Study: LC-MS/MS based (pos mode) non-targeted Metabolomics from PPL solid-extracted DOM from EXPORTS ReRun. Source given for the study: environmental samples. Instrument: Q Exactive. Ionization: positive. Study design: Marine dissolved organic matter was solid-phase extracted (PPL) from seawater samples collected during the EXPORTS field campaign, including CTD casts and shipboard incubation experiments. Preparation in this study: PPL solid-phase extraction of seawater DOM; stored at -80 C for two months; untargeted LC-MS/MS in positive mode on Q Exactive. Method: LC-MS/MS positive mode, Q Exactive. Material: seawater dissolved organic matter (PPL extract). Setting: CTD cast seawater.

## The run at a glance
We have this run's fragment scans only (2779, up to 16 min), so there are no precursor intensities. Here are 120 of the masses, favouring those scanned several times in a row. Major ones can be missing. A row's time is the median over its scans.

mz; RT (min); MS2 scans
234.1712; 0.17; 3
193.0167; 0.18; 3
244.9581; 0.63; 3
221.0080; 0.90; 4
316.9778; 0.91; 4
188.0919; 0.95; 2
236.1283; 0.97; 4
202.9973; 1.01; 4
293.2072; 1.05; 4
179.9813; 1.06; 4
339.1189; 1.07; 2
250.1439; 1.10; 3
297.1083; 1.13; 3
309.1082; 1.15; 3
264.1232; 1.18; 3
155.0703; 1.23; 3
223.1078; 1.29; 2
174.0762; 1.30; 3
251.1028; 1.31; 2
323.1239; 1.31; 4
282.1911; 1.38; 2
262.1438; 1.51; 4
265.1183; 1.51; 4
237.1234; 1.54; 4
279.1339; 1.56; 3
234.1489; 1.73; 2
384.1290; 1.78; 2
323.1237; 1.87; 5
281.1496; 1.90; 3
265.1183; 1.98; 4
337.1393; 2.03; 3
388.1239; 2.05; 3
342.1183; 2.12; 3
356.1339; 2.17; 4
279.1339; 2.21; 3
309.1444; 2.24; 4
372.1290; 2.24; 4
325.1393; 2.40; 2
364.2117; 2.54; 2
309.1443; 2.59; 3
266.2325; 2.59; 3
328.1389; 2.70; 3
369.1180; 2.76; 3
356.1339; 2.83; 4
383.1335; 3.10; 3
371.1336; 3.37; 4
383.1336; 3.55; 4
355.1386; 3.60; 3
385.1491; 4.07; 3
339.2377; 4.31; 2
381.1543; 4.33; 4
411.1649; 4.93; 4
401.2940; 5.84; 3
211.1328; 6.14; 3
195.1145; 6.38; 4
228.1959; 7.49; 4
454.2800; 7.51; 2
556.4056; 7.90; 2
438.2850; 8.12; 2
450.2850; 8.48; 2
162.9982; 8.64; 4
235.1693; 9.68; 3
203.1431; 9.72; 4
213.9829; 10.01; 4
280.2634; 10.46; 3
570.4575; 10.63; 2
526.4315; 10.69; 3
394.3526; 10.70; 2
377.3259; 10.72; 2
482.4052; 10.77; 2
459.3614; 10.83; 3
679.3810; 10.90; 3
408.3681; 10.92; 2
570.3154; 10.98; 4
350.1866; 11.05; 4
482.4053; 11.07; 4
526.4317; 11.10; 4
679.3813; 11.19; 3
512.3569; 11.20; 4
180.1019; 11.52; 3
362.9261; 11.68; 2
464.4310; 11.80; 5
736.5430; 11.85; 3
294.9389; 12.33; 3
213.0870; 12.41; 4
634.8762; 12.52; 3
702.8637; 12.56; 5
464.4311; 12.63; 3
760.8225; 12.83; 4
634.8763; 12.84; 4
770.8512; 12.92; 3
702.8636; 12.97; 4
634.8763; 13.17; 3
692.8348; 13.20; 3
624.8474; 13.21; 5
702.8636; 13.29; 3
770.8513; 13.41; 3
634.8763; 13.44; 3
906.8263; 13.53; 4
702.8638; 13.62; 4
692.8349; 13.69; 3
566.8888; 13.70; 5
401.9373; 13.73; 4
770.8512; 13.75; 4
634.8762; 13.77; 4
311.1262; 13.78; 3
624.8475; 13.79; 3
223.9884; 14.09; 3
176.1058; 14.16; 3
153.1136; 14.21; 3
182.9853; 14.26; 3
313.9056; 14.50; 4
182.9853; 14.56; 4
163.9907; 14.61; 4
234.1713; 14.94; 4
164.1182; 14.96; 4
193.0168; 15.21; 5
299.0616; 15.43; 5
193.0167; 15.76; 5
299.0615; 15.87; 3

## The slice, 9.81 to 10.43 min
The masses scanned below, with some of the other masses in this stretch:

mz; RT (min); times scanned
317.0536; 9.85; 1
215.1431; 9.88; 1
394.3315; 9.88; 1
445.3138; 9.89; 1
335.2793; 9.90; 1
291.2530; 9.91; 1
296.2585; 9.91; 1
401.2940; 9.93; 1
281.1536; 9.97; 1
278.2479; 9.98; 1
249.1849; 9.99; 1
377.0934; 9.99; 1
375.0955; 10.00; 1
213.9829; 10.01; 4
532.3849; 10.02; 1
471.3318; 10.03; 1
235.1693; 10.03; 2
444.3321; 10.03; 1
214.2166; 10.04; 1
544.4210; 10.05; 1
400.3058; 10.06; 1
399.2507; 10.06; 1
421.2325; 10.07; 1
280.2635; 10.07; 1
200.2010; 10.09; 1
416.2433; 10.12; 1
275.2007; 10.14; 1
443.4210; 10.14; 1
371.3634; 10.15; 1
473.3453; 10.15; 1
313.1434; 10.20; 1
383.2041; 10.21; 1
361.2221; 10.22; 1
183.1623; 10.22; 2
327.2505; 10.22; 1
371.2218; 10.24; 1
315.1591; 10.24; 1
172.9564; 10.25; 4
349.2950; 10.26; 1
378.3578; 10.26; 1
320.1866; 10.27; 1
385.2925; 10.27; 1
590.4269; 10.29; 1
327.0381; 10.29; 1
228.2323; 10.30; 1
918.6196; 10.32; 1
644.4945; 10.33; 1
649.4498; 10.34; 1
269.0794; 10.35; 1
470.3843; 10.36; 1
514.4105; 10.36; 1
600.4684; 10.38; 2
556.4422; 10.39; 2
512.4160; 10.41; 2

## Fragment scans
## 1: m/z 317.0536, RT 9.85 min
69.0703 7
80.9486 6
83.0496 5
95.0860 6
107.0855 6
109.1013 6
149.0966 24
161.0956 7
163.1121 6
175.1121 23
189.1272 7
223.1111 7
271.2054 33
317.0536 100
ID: Small ions: 109.1013 C8H13+, 107.0855 C8H11+, 95.0860 C7H11+, 83.0496 C5H7O+, 69.0703 C5H9+.

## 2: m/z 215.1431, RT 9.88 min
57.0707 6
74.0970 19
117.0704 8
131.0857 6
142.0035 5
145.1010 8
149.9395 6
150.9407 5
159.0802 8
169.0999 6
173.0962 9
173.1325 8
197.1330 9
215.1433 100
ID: The ion is C15H19O+. (p = 0.92).
Structure candidates, most likely first: CC(=O)c1cc(C(C)C)c2c(c1)C(C)(O)CC2 as [M+H-H2O]+, p=0.05 | CC1(C)CC(=O)c2cc3c(cc21)CCCC3 as [M+H]+, p=0.04 | 3,8-dimethyl-5-propan-2-yl-8aH-azulen-1-one, CC1=CC(=O)C2C(C)=CC=C(C(C)C)C=C12 as [M+H]+, p=0.03 | none of these, p=0.88
Peaks: 57.0707: C4H9+ | 117.0704: C9H9+ | 131.0857: C10H11+ | 145.1010: C11H13+ | 159.0802: C11H11O+ | 173.0962: C12H13O+ | 173.1325: C13H17+ | 197.1330: C15H17+ | 215.1433: C15H19O+ (precursor)

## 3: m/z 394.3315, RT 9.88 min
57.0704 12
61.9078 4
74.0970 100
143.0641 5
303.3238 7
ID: The ion is C24H44NO3+. (p = 0.98).
Peaks: 57.0704: C4H9+ | 74.0970: C4H12N+

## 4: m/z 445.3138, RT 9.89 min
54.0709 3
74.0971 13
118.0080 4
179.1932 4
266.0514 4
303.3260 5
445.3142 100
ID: The ion is C22H46NaO7+. Another ion of the same compound would help confirm this.

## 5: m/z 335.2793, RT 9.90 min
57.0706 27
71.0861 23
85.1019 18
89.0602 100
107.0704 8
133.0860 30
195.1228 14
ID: Tentatively 2-[2-[2-(2-decoxyethoxy)ethoxy]ethoxy]ethanol, CCCCCCCCCCOCCOCCOCCOCCO or a related isomer (C18H38O5, [M+H]+). (p = 0.70). Class: Organooxygen compounds.
Peaks: 57.0706: C4H9+ | 71.0861: C5H11+ | 85.1019: C6H13+ | 107.0704: C4H11O3+ | 195.1228: C8H19O5+

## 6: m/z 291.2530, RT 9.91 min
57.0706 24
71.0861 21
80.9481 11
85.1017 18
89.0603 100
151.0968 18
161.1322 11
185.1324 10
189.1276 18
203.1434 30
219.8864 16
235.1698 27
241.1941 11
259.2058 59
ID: Tentatively 2-[2-(2-decoxyethoxy)ethoxy]ethanol, CCCCCCCCCCOCCOCCOCCO or a related isomer (C16H34O4, [M+H]+).

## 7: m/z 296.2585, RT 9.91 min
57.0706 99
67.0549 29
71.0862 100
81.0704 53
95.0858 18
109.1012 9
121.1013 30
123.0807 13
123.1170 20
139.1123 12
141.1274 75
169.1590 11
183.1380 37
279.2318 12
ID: Likely formula C18H30O2 ([M+NH4]+, ion C18H34NO2+). (p = 0.71).
Peaks: 57.0706: C4H9+ | 67.0549: C5H7+ | 71.0862: C5H11+ | 81.0704: C6H9+ | 95.0858: C7H11+ | 109.1012: C8H13+ | 121.1013: C9H13+ | 123.0807: C8H11O+ | 123.1170: C9H15+ | 139.1123: C9H15O+ | 141.1274: C9H17O+ | 169.1590: C11H21O+ | 183.1380: C11H19O2+ | 279.2318: C18H31O2+

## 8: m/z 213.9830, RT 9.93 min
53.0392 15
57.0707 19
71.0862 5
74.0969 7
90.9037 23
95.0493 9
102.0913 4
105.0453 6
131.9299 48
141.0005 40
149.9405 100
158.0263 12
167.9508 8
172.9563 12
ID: Reads as inorganic or metal-containing ion. This scan alone may not settle the call. (p = 0.78)

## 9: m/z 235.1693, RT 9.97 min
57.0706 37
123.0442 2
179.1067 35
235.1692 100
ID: [M+H]+ of C15H22O2, probably 3,5-Ditert-butyl-4-hydroxybenzaldehyde, CC(C)(C)c1cc(C=O)cc(C(C)(C)C)c1O. (p = 0.88).
Structure candidates for C15H22O2 [M+H]+, most likely first: 3,5-Ditert-butyl-4-hydroxybenzaldehyde, CC(C)(C)c1cc(C=O)cc(C(C)(C)C)c1O, p=0.88 | 3,5-Di-tert-butylsalicylaldehyde, CC(C)(C)c1cc(C=O)c(O)c(C(C)(C)C)c1, p=0.06 | none of these, p=0.06
Peaks: 57.0706: C4H9+ from *C(C)(C)C | 123.0442: C7H7O2+ | 179.1067: C11H15O2+ from *c1cc(C=O)cc(C(C)(C)C)c1O | 235.1692: C15H23O2+ (precursor)

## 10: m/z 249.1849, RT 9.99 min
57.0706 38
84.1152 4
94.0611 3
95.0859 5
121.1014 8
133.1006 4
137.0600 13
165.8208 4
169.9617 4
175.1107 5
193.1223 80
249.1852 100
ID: [M+H]+ of C16H24O2, probably 3',5'-Bis(tert-butyl)-4'-hydroxyacetophenone, CC(=O)c1cc(C(C)(C)C)c(O)c(C(C)(C)C)c1. (p = 0.74).
Structure candidates for C16H24O2 [M+H]+, most likely first: 3',5'-Bis(tert-butyl)-4'-hydroxyacetophenone, CC(=O)c1cc(C(C)(C)C)c(O)c(C(C)(C)C)c1, p=0.74 | 1-(3,5-ditert-butyl-2-hydroxyphenyl)ethanone, CC(=O)c1cc(C(C)(C)C)cc(C(C)(C)C)c1O, p=0.03 | 7-tert-butyl-2,2,8-trimethyl-3,4-dihydrochromen-6-ol, Cc1c2c(cc(O)c1C(C)(C)C)CCC(C)(C)O2, p=0.03 | none of these, p=0.20
Peaks: 57.0706: C4H9+ from *C(C)(C)C | 95.0859: C7H11+ | 121.1014: C9H13+ | 133.1006: C10H13+ | 137.0600: C8H9O2+ | 193.1223: C12H17O2+ from *c1cc(C(C)=O)cc(C(C)(C)C)c1O | 249.1852: C16H25O2+ (precursor)

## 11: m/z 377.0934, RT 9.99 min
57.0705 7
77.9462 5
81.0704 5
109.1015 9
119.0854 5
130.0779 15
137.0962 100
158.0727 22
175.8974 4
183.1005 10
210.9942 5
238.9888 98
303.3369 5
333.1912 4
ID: Small ions: 137.0962 C9H13O+, 119.0854 C9H11+, 109.1015 C8H13+, 81.0704 C6H9+.

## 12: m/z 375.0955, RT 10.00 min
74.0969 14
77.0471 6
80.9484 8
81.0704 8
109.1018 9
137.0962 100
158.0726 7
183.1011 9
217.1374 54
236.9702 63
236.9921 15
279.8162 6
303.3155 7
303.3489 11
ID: Small ions: 137.0962 C9H13O+, 109.1018 C8H13+, 81.0704 C6H9+, 74.0969 C4H12N+.

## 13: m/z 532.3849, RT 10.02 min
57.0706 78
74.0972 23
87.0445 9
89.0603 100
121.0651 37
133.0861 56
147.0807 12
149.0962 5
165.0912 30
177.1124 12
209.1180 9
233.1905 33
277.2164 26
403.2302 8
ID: The ion is C28H54NO8+. (p = 1.00). Class: Benzene and substituted derivatives.
Peaks: 57.0706: C4H9+ | 87.0445: C4H7O2+ | 121.0651: C8H9O+ | 147.0807: C10H11O+ | 149.0962: C10H13O+ | 165.0912: C10H13O2+ | 209.1180: C12H17O3+ | 233.1905: C16H25O+ | 277.2164: C18H29O2+

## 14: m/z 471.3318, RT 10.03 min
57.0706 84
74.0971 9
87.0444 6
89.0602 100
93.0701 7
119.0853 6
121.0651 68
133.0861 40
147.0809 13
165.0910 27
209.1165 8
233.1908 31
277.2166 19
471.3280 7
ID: [M+H]+ of C26H46O7, probably CC(C)(C)CC(C)(C)c1ccc(OCCOCCOCCOCCOCCOCCO)cc1. (p = 0.77). Class: Benzene and substituted derivatives.
Structure candidates for C26H46O7 [M+H]+, most likely first: CC(C)(C)CC(C)(C)c1ccc(OCCOCCOCCOCCOCCOCCO)cc1, p=0.77 | none of these, p=0.23
Peaks: 57.0706: C4H9+ from *C(C)(C)C | 87.0444: C4H7O2+ | 93.0701: C7H9+ | 119.0853: C9H11+ | 121.0651: C8H9O+ | 147.0809: C10H11O+ | 165.0910: C10H13O2+ | 233.1908: C16H25O+ from *CCOc1ccc(C(C)(C)CC(C)(C)C)cc1 | 277.2166: C18H29O2+ from *CCOCCOc1ccc(C(C)(C)CC(C)(C)C)cc1 | 471.3280: C26H47O7+ (precursor)

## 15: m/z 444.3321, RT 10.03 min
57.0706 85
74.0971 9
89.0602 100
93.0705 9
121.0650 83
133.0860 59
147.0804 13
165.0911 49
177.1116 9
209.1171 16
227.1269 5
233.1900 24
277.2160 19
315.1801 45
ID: [M+NH4]+ of C24H42O6, probably CC(C)(C)CC(C)(C)c1ccc(OCCOCCOCCOCCOCCO)cc1. (p = 0.77). Class: Benzene and substituted derivatives.
Structure candidates for C24H42O6 [M+NH4]+, most likely first: CC(C)(C)CC(C)(C)c1ccc(OCCOCCOCCOCCOCCO)cc1, p=0.77 | none of these, p=0.23
Peaks: 57.0706: C4H9+ from *C(C)(C)C | 93.0705: C7H9+ | 121.0650: C8H9O+ | 147.0804: C10H11O+ | 165.0911: C10H13O2+ | 209.1171: C12H17O3+ | 233.1900: C16H25O+ from *CCOc1ccc(C(C)(C)CC(C)(C)C)cc1 | 315.1801: C16H27O6+ from *c1ccc(OCCOCCOCCOCCOCCO)cc1

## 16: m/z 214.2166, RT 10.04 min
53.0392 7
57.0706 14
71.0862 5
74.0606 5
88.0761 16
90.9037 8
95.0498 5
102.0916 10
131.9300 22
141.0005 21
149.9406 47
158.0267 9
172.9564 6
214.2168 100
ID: Best ion formula, uncertain: C13H28NO+.

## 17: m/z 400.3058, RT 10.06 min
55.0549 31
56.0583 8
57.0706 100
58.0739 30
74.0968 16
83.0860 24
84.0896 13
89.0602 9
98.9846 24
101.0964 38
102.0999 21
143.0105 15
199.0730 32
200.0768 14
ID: Likely formula C22H38O5 ([M+NH4]+, ion C22H42NO5+). (p = 0.97). Class: Benzene and substituted derivatives.
Structure candidates for C22H38O5 [M+NH4]+, most likely first: Triton X-45(n=4), CC(C)(C)CC(C)(C)c1ccc(OCCOCCOCCOCCO)cc1, p=0.44 | none of these, p=0.56
Peaks: 55.0549: C4H7+ | 57.0706: C4H9+ | 83.0860: C6H11+ | 101.0964: C6H13O+

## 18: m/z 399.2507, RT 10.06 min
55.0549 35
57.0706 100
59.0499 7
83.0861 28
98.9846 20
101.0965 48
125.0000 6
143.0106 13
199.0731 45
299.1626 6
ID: Level 2: Tri(butoxyethyl)phosphate | C18H39O7P | [M+H]+ | CCCCOCCOP(=O)(OCCOCCCC)OCCOCCCC. Compound class: Organic phosphoric acids and derivatives.
Peaks: 55.0549: C4H7+ | 57.0706: C4H9+ | 59.0499: C3H7O+ | 83.0861: C6H11+ | 98.9846: H4O4P+ | 101.0965: C6H13O+ | 125.0000: C2H6O4P+ | 143.0106: C2H8O5P+ | 199.0731: C6H16O5P+ | 299.1626: C12H28O6P+

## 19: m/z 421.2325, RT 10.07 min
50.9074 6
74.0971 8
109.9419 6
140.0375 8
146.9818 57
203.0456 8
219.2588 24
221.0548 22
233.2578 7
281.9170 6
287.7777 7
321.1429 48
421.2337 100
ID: Appears at about the same time as scan 18, and together they fit one molecule, C18H39O7P, as [M+H]+ there and [M+Na]+ here. [M+Na]+ of C18H39O7P; best candidate, uncertain: Tri(butoxyethyl)phosphate, CCCCOCCOP(=O)(OCCOCCCC)OCCOCCCC.

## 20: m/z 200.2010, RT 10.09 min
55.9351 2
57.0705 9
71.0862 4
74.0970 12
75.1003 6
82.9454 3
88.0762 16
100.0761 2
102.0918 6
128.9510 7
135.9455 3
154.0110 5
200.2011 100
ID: Likely formula C12H25NO ([M+H]+, ion C12H26NO+). (p = 0.94).
Structure candidates for C12H25NO [M+H]+, most likely first: Dodecanamide, CCCCCCCCCCCC(N)=O, p=0.27 | 4-octylmorpholine, CCCCCCCCN1CCOCC1, p=0.06 | none of these, p=0.67
Peaks: 57.0705: C4H9+ | 71.0862: C5H11+ | 74.0970: C4H12N+ | 88.0762: C4H10NO+ | 100.0761: C5H10NO+ | 102.0918: C5H12NO+ | 200.2011: C12H26NO+ (precursor)

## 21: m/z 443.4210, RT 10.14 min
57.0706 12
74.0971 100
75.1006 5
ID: Candidate ion formulas, none certain: C26H55N2O3+ 0.51. Top candidate: [M+H]+ of C26H54N2O3. Assuming C26H55N2O3+: fragment formulas: 74.0971 C4H12N+, 57.0706 C4H9+.

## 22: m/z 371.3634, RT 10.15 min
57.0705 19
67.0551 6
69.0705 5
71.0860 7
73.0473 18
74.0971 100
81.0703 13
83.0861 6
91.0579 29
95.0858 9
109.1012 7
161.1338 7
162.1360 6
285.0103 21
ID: Best ion formula, uncertain: C22H47N2O2+. (p = 0.86).
Peaks: 57.0705: C4H9+ | 67.0551: C5H7+ | 69.0705: C5H9+ | 71.0860: C5H11+ | 74.0971: C4H12N+ | 81.0703: C6H9+ | 83.0861: C6H11+ | 95.0858: C7H11+ | 109.1012: C8H13+

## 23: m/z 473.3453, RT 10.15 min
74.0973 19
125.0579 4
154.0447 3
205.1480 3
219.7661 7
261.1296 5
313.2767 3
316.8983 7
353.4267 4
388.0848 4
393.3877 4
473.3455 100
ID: Best ion formula, uncertain: C24H50NaO7+. Another ion of the same compound would help confirm this.

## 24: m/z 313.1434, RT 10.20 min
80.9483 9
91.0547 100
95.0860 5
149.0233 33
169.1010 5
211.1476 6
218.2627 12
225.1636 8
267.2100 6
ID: [M+H]+ of C19H20O4: Benzyl butyl phthalate, CCCCOC(=O)c1ccccc1C(=O)OCc1ccccc1, or an isomer much like it. (p = 0.90). Class: Benzene and substituted derivatives.
Peaks: 91.0547: C7H7+ | 95.0860: C7H11+ | 149.0233: C8H5O3+ | 169.1010: C13H13+ | 211.1476: C16H19+ | 225.1636: C17H21+

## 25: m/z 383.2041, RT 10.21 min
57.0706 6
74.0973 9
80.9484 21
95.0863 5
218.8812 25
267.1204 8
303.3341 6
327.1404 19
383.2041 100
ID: Best ion formula, uncertain: C18H32NaO7+.

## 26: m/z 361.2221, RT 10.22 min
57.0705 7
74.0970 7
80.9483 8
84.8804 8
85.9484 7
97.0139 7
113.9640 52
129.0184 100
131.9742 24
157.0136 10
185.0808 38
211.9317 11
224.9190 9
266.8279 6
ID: [M+H]+ of C18H32O7: Tributyl citrate, CCCCOC(=O)CC(O)(CC(=O)OCCCC)C(=O)OCCCC, or an isomer much like it. (p = 1.00). Class: Carboxylic acids and derivatives.
Structure candidates for C18H32O7 [M+H]+, most likely first: Tributyl citrate, CCCCOC(=O)CC(O)(CC(=O)OCCCC)C(=O)OCCCC, p=0.43 | tris(2-methylpropyl) 2-hydroxypropane-1,2,3-tricarboxylate, CC(C)COC(=O)CC(O)(CC(=O)OCC(C)C)C(=O)OCC(C)C, p=0.08 | CCCCOC(=O)CC(O)(CC(=O)OCC(C)C)C(=O)OCCCC, p=0.04 | none of these, p=0.45
Peaks: 57.0705: C4H9+ | 129.0184: C5H5O4+ | 157.0136: C6H5O5+ | 185.0808: C9H13O4+

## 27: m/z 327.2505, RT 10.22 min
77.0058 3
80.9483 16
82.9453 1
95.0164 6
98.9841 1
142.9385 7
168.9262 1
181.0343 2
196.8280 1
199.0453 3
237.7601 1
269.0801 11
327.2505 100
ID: The ion is C17H36NaO4+. Another ion of the same compound would help confirm this.

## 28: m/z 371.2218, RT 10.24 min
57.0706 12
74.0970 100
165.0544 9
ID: The ion is C23H31O4+. This scan alone may not settle the call. Much of the strong signal is not assigned to this ion.

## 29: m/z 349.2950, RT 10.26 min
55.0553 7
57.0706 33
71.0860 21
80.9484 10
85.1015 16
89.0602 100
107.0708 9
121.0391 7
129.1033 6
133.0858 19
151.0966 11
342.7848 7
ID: Tentatively 2-[2-[2-(2-undecoxyethoxy)ethoxy]ethoxy]ethanol, CCCCCCCCCCCOCCOCCOCCOCCO or a related isomer (C19H40O5, [M+H]+). (p = 0.70). Class: Organooxygen compounds.
Peaks: 55.0553: C4H7+ | 57.0706: C4H9+ | 71.0860: C5H11+ | 85.1015: C6H13+ | 107.0708: C4H11O3+ | 151.0966: C6H15O4+

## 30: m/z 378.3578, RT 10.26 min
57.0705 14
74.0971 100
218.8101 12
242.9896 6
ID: Small ions: 74.0971 C4H12N+, 57.0705 C4H9+.

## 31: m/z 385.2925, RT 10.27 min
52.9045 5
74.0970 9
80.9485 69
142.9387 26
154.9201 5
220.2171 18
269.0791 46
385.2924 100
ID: Best ion formula, uncertain: C20H42NaO5+. Another ion of the same compound would help confirm this. Much of the strong signal is not assigned to this ion.

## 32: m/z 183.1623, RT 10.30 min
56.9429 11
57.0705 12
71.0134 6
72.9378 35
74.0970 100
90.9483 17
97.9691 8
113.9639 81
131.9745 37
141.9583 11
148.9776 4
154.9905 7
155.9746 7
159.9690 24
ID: Small ions: 74.0970 C4H12N+.

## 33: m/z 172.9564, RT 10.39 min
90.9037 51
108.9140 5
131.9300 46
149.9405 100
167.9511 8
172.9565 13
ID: Reads as inorganic or metal-containing ion. (p = 0.80)

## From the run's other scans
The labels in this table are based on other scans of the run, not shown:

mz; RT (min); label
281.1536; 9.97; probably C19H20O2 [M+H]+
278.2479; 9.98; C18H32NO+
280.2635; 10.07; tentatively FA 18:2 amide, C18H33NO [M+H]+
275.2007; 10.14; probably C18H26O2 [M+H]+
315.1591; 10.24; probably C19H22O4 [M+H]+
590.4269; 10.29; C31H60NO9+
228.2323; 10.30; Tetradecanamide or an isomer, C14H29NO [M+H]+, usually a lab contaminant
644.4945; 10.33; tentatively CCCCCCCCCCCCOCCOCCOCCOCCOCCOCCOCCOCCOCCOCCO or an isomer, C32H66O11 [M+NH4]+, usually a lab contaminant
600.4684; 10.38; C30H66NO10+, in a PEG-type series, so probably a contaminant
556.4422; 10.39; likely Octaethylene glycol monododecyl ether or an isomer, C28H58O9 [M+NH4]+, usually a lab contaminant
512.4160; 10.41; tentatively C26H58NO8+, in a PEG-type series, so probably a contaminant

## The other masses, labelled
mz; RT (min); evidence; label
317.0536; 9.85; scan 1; not assigned
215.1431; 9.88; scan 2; C15H19O+
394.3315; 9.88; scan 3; C24H44NO3+
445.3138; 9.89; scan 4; probably C22H46NaO7+
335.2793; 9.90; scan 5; tentatively 2-[2-[2-(2-decoxyethoxy)ethoxy]ethoxy]ethanol or an isomer, C18H38O5 [M+H]+, usually a lab contaminant
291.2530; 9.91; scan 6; tentatively 2-[2-(2-decoxyethoxy)ethoxy]ethanol or an isomer, C16H34O4 [M+H]+, usually a lab contaminant
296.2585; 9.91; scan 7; probably C18H30O2 [M+NH4]+
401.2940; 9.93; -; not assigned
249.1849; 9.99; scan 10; likely 3',5'-Bis(tert-butyl)-4'-hydroxyacetophenone, C16H24O2 [M+H]+, usually a lab contaminant
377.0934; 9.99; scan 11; not assigned
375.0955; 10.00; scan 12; not assigned
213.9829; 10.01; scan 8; probably an inorganic or metal-containing ion
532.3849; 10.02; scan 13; C28H54NO8+
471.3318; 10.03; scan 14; likely CC(C)(C)CC(C)(C)c1ccc(OCCOCCOCCOCCOCCOCCO)cc1, C26H46O7 [M+H]+, usually a lab contaminant
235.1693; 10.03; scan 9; likely 3,5-Ditert-butyl-4-hydroxybenzaldehyde, C15H22O2 [M+H]+, usually a lab contaminant
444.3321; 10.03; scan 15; likely CC(C)(C)CC(C)(C)c1ccc(OCCOCCOCCOCCOCCO)cc1, C24H42O6 [M+NH4]+, usually a lab contaminant
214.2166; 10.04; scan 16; tentatively C13H28NO+
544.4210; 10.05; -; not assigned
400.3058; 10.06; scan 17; probably C22H38O5 [M+NH4]+
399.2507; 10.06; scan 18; putatively Tri(butoxyethyl)phosphate, C18H39O7P [M+H]+, usually a lab contaminant
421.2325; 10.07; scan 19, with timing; probably [M+Na]+ of the molecule that gives 399.2507 (putatively Tri(butoxyethyl)phosphate), usually a lab contaminant
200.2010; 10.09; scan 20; probably C12H25NO [M+H]+
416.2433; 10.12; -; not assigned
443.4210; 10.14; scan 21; not assigned
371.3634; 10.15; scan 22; tentatively C22H47N2O2+
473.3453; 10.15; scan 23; tentatively C24H50NaO7+
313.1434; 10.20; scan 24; Benzyl butyl phthalate or an isomer, C19H20O4 [M+H]+, usually a lab contaminant
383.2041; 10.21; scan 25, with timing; probably [M+Na]+ of the molecule that gives 361.2221 (Tributyl citrate or an isomer), usually a lab contaminant
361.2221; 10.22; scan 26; Tributyl citrate or an isomer, C18H32O7 [M+H]+, usually a lab contaminant
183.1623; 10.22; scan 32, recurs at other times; not assigned (perhaps background, or a peak's tail)
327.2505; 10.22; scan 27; probably C17H36NaO4+
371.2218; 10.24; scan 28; probably C23H31O4+ (the spectrum may be mixed)
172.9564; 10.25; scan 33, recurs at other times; probably an inorganic or metal-containing ion (perhaps background, or a peak's tail)
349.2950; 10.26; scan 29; tentatively 2-[2-[2-(2-undecoxyethoxy)ethoxy]ethoxy]ethanol or an isomer, C19H40O5 [M+H]+, usually a lab contaminant
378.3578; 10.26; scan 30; not assigned
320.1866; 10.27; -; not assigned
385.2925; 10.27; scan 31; tentatively C20H42NaO5+ (the spectrum may be mixed)
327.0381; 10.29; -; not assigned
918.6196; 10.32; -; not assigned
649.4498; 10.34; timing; probably [M+Na]+ of the molecule that gives 644.4945 (tentatively CCCCCCCCCCCCOCCOCCOCCOCCOCCOCCOCCOCCOCCOCCO or an isomer), usually a lab contaminant
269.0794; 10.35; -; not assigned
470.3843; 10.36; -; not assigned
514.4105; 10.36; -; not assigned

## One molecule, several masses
- At 10.06 min, 2 masses probably come from one molecule, putatively Tri(butoxyethyl)phosphate (C18H39O7P), usually a lab contaminant: 399.2507 [M+H]+ and 421.2325 [M+Na]+.
- At 10.22 min, 2 masses probably come from one molecule, Tributyl citrate or an isomer (C18H32O7), usually a lab contaminant: 361.2221 [M+H]+ and 383.2041 [M+Na]+.
- At 10.33 min, 2 masses probably come from one molecule, tentatively CCCCCCCCCCCCOCCOCCOCCOCCOCCOCCOCCOCCOCCOCCO or an isomer (C32H66O11), usually a lab contaminant: 644.4945 [M+NH4]+ and 649.4498 [M+Na]+.